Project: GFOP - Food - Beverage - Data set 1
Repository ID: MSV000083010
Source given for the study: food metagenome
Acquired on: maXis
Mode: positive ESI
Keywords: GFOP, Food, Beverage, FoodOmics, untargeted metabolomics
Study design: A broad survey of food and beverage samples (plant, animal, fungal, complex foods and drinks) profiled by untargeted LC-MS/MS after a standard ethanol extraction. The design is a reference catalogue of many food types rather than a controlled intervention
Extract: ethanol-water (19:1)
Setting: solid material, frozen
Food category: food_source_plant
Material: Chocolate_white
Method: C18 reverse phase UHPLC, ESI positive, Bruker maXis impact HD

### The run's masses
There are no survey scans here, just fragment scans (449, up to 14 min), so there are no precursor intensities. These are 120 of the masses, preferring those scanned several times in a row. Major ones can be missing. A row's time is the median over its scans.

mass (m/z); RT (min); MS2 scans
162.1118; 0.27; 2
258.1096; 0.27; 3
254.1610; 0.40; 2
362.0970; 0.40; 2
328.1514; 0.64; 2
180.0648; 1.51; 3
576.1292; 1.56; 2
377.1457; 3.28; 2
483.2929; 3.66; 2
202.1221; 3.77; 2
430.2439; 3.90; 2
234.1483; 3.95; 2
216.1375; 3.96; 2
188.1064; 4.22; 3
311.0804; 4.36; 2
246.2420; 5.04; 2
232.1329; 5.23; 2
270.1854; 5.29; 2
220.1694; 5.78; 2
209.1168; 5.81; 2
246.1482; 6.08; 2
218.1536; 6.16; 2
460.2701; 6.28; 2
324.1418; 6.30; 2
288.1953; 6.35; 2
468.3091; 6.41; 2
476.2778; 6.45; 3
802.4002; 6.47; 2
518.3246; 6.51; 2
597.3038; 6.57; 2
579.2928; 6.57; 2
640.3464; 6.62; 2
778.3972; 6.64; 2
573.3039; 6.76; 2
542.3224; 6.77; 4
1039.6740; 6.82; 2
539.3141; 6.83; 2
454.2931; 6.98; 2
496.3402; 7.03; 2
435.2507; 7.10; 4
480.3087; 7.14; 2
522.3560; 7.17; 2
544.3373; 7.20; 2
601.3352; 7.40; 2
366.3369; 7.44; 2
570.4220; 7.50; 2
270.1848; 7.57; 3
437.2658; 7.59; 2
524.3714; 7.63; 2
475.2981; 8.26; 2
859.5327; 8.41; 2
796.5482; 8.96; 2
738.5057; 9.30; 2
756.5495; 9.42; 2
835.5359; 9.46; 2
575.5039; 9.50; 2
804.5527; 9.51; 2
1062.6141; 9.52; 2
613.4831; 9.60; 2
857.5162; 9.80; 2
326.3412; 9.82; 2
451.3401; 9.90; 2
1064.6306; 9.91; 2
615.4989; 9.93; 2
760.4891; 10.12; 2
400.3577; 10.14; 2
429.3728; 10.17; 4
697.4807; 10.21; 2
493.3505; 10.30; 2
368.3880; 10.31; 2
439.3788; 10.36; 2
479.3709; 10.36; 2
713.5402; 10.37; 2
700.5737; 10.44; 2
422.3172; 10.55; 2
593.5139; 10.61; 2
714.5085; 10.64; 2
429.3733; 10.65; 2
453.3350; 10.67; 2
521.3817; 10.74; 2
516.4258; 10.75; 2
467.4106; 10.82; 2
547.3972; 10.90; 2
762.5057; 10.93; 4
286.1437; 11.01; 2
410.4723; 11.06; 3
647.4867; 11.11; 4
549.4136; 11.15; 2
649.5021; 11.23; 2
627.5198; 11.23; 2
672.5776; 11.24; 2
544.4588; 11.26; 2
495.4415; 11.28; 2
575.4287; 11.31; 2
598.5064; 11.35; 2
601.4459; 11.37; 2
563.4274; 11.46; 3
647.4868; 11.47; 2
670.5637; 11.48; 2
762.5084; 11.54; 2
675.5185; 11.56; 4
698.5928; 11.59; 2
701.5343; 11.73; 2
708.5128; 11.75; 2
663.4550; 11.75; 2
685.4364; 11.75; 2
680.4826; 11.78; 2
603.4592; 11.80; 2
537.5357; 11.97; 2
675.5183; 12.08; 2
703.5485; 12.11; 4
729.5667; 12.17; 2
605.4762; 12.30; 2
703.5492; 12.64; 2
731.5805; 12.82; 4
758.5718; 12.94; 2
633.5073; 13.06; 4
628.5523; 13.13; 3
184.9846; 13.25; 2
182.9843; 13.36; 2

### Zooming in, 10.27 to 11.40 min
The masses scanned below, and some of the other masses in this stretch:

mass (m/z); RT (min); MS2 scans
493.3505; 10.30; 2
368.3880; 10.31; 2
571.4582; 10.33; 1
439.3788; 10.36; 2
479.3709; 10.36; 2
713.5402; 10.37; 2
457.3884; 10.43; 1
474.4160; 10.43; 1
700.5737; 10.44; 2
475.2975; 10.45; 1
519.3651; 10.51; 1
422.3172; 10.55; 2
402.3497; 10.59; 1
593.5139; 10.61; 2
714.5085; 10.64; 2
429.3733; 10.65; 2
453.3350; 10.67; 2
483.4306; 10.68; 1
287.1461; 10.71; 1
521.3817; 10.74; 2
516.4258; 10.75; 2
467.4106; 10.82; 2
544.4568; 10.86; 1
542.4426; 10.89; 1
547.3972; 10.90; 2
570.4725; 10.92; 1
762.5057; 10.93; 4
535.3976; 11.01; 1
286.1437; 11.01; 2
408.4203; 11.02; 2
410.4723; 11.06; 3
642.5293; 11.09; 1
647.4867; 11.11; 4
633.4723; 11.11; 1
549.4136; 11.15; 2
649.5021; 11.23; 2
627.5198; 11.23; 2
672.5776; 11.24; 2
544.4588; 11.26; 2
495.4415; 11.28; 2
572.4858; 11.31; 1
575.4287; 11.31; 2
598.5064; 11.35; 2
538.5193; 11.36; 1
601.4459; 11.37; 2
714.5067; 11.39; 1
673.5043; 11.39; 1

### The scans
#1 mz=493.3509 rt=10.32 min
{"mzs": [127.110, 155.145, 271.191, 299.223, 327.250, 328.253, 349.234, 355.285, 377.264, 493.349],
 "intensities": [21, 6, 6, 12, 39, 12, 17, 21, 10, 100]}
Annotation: Composition C27H50NaO6+; not identified further. This scan alone may not settle the call.

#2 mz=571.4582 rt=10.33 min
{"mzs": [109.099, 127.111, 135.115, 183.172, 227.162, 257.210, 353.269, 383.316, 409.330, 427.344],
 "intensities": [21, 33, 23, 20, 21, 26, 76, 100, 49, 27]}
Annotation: Ion formula probably C33H63O7+.
Peak assignments:
  409.330 C25H45O4+
  383.316 C23H43O4+
  257.210 C15H29O3+
  227.162 C13H23O3+
  127.111 C8H15O+

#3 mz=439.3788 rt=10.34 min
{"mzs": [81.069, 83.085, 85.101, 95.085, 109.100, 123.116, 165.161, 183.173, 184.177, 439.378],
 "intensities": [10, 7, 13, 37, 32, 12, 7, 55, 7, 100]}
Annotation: Composition C27H51O4+; not identified further. Likely class: Glycerolipids.
Peak assignments:
  439.378 precursor
  183.173 C12H23O+
  123.116 C9H15+
  109.100 C8H13+
  95.085 C7H11+
  85.101 C6H13+
  83.085 C6H11+
  81.069 C6H9+

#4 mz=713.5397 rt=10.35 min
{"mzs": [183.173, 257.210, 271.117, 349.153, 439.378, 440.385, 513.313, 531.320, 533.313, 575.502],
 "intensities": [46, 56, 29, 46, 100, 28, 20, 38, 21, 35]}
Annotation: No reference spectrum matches. No confident formula.

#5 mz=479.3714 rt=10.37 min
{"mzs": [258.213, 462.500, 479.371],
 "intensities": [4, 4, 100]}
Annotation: Composition C27H52NaO5+; not identified further. This ion alone may not settle the call.

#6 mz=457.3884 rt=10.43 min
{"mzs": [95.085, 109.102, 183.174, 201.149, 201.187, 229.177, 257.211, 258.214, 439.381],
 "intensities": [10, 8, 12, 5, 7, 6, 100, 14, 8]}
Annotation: Composition C27H53O5+; not identified further. This ion alone may not settle the call.
Peak assignments:
  257.211 C15H29O3+
  183.174 C12H23O+
  95.085 C7H11+

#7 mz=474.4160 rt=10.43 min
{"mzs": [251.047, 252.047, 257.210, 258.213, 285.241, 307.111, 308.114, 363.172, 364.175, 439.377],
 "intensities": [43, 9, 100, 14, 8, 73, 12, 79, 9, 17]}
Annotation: Fragments are those of a diacylglycerol. Mass fits DG 12:0_12:0, C27H52O5, as [M+NH4]+.
Peak assignments:
  439.377 C27H51O4+
  285.241 C17H33O3+
  257.210 C15H29O3+

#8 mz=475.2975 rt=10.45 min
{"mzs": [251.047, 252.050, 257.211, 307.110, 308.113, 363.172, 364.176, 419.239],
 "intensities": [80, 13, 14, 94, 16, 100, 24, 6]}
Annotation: C28H44O4P+; most likely C28H43O4P as [M+H]+. No structure assigned.

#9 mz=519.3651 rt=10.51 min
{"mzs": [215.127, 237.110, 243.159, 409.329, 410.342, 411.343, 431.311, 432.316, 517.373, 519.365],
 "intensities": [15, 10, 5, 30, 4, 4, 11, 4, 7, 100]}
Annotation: Ion formula probably C29H52NaO6+.
Peak assignments:
  519.365 precursor
  243.159 C13H23O4+
  215.127 C11H19O4+

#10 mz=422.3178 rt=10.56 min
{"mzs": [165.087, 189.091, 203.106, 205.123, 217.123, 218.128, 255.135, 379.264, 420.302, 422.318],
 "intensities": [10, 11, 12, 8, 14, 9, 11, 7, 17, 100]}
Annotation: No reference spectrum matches. No confident formula.

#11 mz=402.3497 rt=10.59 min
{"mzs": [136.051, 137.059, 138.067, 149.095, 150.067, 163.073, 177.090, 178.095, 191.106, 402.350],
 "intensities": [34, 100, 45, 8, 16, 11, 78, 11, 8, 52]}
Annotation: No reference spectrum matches. Ranked ion formulas (unconfirmed): C23H49NO2P+ 0.13.

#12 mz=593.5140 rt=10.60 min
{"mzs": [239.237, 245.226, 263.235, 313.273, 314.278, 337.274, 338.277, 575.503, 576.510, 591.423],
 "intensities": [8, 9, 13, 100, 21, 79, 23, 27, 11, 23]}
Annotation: Ion formula probably C37H69O5+.
Peak assignments:
  576.510 C37H68O4+•
  575.503 C37H67O4+
  337.274 C21H37O3+
  313.273 C19H37O3+
  263.235 C18H31O+
  245.226 C18H29+
  239.237 C16H31O+

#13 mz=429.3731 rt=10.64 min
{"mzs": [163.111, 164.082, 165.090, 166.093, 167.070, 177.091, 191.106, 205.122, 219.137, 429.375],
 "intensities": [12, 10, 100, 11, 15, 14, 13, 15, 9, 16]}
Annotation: Ion formula probably C29H49O2+.
Peak assignments:
  429.375 precursor
  219.137 C14H19O2+
  205.122 C13H17O2+
  191.106 C12H15O2+
  177.091 C11H13O2+
  165.090 C10H13O2+
  164.082 C10H12O2+•
  163.111 C11H15O+

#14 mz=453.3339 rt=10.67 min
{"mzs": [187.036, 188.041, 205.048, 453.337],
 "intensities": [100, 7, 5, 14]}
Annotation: Ion formula probably C28H46NaO3+.
Structure candidates for C28H46O3 [M+Na]+, most likely first:
  Cc1c(O)cc2c(c1C=O)OC(C)(CCCC(C)CCCC(C)CCCC(C)C)CC2 0.11
  Cc1cc(O)c(C=O)c2c1OC(C)(CCCC(C)CCCC(C)CCCC(C)C)CC2 0.10
  CC(=O)c1c(O)ccc2c1OC(C)(CCCC(C)CCCC(C)CCCC(C)C)CC2 0.06
  CC(=O)c1cc2c(cc1O)OC(C)(CCCC(C)CCCC(C)CCCC(C)C)CC2 0.04
  something else 0.69
Peak assignments:
  187.036 C9H8NaO3+

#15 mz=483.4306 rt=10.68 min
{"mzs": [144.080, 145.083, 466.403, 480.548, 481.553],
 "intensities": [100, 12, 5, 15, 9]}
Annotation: Tryptamide 482.4, C32H54N2O, [M+H]+, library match (level 2). SMILES CCCCCCCCCCCCCCCCCCCCCC(=O)NCCc1c[nH]c2ccccc12 Chain isomers are possible. Class: Organoheterocyclic compounds / Indoles and derivatives.
Peak assignments:
  466.403 C32H52NO+
  144.080 C10H10N+

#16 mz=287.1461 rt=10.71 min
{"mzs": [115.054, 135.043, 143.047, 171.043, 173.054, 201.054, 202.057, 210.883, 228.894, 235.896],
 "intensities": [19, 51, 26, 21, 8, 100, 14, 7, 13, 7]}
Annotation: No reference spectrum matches. No confident formula. Low-mass fragments fit 115.054 C9H7+.

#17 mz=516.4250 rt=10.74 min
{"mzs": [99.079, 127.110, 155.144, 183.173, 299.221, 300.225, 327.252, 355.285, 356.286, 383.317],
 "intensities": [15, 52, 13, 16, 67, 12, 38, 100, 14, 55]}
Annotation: Composition C29H58NO6+; not identified further. Likely class: Glycerolipids.
Peak assignments:
  383.317 C26H41NO+•
  327.252 C19H35O4+
  299.221 C17H31O4+
  183.173 C12H23O+
  127.110 C8H15O+

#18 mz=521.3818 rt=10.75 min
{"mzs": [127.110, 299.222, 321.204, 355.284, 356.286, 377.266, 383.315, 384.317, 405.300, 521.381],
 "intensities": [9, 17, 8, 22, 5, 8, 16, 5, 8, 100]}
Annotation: C29H54NaO6+; most likely C29H54O6 as [M+Na]+. No structure assigned. Likely class: Glycerolipids.
Peak assignments:
  521.381 precursor
  383.315 C23H43O4+
  377.266 C21H38NaO4+
  355.284 C21H39O4+
  299.222 C17H31O4+

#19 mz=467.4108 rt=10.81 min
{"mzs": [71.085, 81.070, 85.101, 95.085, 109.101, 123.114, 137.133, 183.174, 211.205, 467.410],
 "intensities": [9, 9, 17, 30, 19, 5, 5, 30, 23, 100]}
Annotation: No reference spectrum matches. Ranked ion formulas (unconfirmed): C29H55O4+ 0.85. Top candidate: [M+H]+ of C29H54O4. Under C29H55O4+: fragments: 211.205 C14H27O+, 183.174 C12H23O+, 137.133 C10H17+, 109.101 C8H13+, 95.085 C7H11+, 85.101 C6H13+, 81.070 C6H9+, 71.085 C5H11+.

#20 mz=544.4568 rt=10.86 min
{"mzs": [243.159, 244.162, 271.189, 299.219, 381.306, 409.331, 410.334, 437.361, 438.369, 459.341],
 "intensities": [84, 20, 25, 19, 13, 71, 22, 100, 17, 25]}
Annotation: Ion formula probably C31H62NO6+. Some main peaks are unassigned, so the spectrum may be mixed.

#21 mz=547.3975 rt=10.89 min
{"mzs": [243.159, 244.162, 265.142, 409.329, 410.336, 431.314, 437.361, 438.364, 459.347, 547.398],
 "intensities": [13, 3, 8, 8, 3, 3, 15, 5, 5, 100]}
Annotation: Ion formula probably C31H56NaO6+.
Peak assignments:
  547.398 precursor
  459.347 C29H47O4+
  437.361 C27H49O4+
  265.142 C15H21O4+
  243.159 C13H23O4+

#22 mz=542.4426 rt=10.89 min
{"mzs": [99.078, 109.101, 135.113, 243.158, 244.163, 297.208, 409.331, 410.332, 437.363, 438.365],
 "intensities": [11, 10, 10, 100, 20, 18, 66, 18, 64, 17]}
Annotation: Composition C31H60NO6+; not identified further. Likely class: Glycerolipids.
Peak assignments:
  297.208 C20H27NO+•
  243.158 C13H23O4+
  109.101 C8H13+

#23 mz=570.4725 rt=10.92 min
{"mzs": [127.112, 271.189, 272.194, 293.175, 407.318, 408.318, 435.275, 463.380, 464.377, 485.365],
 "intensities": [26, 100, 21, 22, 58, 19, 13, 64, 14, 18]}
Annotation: Ion formula probably C33H64NO6+.

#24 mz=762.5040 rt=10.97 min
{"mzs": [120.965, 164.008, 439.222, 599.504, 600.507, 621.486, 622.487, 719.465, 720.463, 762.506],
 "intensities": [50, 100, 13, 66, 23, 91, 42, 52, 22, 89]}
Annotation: C41H74NNaO8P+; most likely C41H74NO8P as [M+Na]+. No structure assigned. Likely class: Glycerophospholipids.
Peak assignments:
  762.506 precursor
  720.463 C39H70NaO8P+•
  599.504 C39H67O4+
  164.008 C2H8NNaO4P+

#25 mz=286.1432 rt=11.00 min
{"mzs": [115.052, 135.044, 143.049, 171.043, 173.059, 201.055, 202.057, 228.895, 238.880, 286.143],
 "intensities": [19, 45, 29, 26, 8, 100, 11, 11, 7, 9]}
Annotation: Composition C17H20NO3+; not identified further. Likely class: Benzodioxoles.
Peak assignments:
  286.143 precursor
  201.055 C12H9O3+
  173.059 C11H9O2+
  171.043 C11H7O2+
  143.049 C10H7O+
  135.044 C8H7O2+

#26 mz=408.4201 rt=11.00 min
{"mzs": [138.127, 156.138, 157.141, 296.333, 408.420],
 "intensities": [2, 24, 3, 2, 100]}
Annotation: Composition C27H54NO+; not identified further.
Peak assignments:
  408.420 precursor
  156.138 C9H18NO+
  138.127 C9H16N+

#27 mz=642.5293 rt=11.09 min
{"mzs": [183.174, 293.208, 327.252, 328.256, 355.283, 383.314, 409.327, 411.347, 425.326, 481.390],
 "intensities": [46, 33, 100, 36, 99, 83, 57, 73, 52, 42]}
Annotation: Ion formula probably C37H72NO7+.
Peak assignments:
  425.326 C25H45O5+
  411.347 C25H47O4+
  409.327 C25H45O4+
  383.314 C23H43O4+
  355.283 C21H39O4+
  327.252 C19H35O4+
  293.208 C18H29O3+
  183.174 C12H23O+

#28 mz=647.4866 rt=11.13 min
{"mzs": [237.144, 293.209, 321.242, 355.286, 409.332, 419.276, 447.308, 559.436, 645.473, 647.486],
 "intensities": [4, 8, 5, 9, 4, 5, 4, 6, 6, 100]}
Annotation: Ion formula probably C37H68NaO7+. This scan alone may not settle the call.
Peak assignments:
  647.486 precursor
  559.436 C35H59O5+
  447.308 C25H44NaO5+
  419.276 C23H40NaO5+
  321.242 C20H33O3+
  237.144 C12H22NaO3+

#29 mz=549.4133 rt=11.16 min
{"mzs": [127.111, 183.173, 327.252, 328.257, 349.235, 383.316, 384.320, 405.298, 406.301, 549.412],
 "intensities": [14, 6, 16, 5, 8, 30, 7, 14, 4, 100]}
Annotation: C31H58NaO6+; most likely C31H58O6 as [M+Na]+. No structure assigned. Likely class: Glycerolipids.
Peak assignments:
  549.412 precursor
  405.298 C23H42NaO4+
  383.316 C23H43O4+
  349.235 C19H34NaO4+
  327.252 C19H35O4+
  183.173 C12H23O+
  127.111 C8H15O+

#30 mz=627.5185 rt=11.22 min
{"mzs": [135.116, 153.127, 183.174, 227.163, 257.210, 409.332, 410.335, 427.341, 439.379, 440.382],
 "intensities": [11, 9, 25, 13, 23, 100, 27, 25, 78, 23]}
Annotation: Ion formula probably C37H71O7+.
Peak assignments:
  427.341 C25H47O5+
  409.332 C25H45O4+
  257.210 C15H29O3+
  227.163 C13H23O3+
  183.174 C12H23O+
  153.127 C10H17O+
  135.116 C10H15+

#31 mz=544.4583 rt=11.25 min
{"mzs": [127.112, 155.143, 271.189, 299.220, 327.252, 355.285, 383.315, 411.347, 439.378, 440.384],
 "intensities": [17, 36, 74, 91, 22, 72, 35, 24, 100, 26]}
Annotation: Composition C31H62NO6+; not identified further. Likely class: Glycerolipids.
Peak assignments:
  383.315 C23H43O4+
  327.252 C19H35O4+
  299.220 C17H31O4+
  271.189 C15H27O4+

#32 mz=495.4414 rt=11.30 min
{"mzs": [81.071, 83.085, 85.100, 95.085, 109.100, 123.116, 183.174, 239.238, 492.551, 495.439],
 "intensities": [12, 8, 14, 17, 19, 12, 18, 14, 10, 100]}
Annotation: Ion formula probably C31H59O4+.
Peak assignments:
  495.439 precursor
  183.174 C12H23O+
  123.116 C9H15+
  109.100 C8H13+
  95.085 C7H11+
  85.100 C6H13+
  83.085 C6H11+

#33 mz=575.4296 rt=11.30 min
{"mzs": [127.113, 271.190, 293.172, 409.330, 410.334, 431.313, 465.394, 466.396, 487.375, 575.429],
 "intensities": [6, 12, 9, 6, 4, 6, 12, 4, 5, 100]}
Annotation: C33H60NaO6+; most likely C33H60O6 as [M+Na]+. No structure assigned. Likely class: Glycerolipids.
Peak assignments:
  575.429 precursor
  465.394 C29H53O4+
  431.313 C25H44NaO4+
  409.330 C25H45O4+
  271.190 C15H27O4+

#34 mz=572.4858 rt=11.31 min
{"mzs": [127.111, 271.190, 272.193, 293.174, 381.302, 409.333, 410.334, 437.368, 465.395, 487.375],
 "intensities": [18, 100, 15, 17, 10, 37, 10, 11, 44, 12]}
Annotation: Ion formula probably C33H66NO6+.
Peak assignments:
  293.174 C17H25O4+
  271.190 C15H27O4+
  127.111 C8H15O+

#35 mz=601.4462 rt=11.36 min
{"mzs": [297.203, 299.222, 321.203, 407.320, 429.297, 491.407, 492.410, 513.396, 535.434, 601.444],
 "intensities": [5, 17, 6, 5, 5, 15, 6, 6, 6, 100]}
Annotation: Composition C35H62NaO6+; not identified further. Likely class: Glycerolipids.
Peak assignments:
  601.444 precursor
  429.297 C25H42NaO4+

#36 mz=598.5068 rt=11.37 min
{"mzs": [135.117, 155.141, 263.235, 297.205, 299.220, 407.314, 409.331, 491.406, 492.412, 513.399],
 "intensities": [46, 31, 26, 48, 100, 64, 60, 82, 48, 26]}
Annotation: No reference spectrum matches. No confident formula. Low-mass fragments fit 135.117 C10H15+.

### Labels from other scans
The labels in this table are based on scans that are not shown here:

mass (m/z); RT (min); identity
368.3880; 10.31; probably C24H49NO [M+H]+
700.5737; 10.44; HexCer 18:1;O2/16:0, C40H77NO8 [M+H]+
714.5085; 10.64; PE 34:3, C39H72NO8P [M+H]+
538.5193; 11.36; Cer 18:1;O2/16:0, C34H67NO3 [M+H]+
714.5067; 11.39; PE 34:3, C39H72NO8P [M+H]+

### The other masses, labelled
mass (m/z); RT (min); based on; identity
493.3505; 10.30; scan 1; probably C27H50NaO6+
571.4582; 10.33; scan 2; tentatively C33H63O7+
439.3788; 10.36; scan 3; C27H51O4+
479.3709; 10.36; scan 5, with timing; probably [M+Na]+ of the molecule that gives 474.4160 (DG 12:0_12:0)
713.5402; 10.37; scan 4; unassigned
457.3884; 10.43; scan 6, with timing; probably [M+H]+ of the molecule that gives 474.4160 (DG 12:0_12:0)
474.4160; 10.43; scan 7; DG 12:0_12:0, C27H52O5 [M+NH4]+
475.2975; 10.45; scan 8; probably C28H43O4P [M+H]+
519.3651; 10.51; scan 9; tentatively C29H52NaO6+
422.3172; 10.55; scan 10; unassigned
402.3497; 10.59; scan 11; unassigned
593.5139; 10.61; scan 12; tentatively C37H69O5+
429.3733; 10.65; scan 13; tentatively C29H49O2+
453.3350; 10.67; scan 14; tentatively C28H46NaO3+
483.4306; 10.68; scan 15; putatively Tryptamide 482.4 or an isomer, C32H54N2O [M+H]+
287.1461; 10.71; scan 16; unassigned
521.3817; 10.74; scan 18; probably C29H54O6 [M+Na]+
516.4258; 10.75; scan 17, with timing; probably [M+NH4]+ of the molecule that gives 521.3817 (C29H54O6)
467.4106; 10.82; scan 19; unassigned
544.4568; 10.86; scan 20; tentatively C31H62NO6+ (the spectrum may be mixed)
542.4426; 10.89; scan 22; C31H60NO6+
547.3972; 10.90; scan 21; tentatively C31H56NaO6+
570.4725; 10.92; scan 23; tentatively C33H64NO6+
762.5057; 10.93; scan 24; probably C41H74NO8P [M+Na]+
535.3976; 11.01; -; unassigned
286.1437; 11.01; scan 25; C17H20NO3+
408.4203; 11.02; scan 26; C27H54NO+
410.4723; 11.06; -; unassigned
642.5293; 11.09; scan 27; tentatively C37H72NO7+
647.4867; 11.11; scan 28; tentatively C37H68NaO7+
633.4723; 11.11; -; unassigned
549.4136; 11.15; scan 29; probably C31H58O6 [M+Na]+
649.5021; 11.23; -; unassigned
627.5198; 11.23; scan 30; tentatively C37H71O7+
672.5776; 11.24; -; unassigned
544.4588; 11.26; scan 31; C31H62NO6+
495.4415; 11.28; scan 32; tentatively C31H59O4+
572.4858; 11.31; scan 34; tentatively C33H66NO6+
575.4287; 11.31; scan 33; probably C33H60O6 [M+Na]+
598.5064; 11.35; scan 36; unassigned
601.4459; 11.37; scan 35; C35H62NaO6+
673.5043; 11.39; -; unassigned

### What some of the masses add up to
- At 10.43 min, 3 masses probably come from one molecule, DG 12:0_12:0 (C27H52O5): 474.4160 [M+NH4]+, 457.3884 [M+H]+ and 479.3709 [M+Na]+.
- At 10.74 min, 2 masses probably come from one molecule, C29H54O6: 521.3817 [M+Na]+ and 516.4258 [M+NH4]+.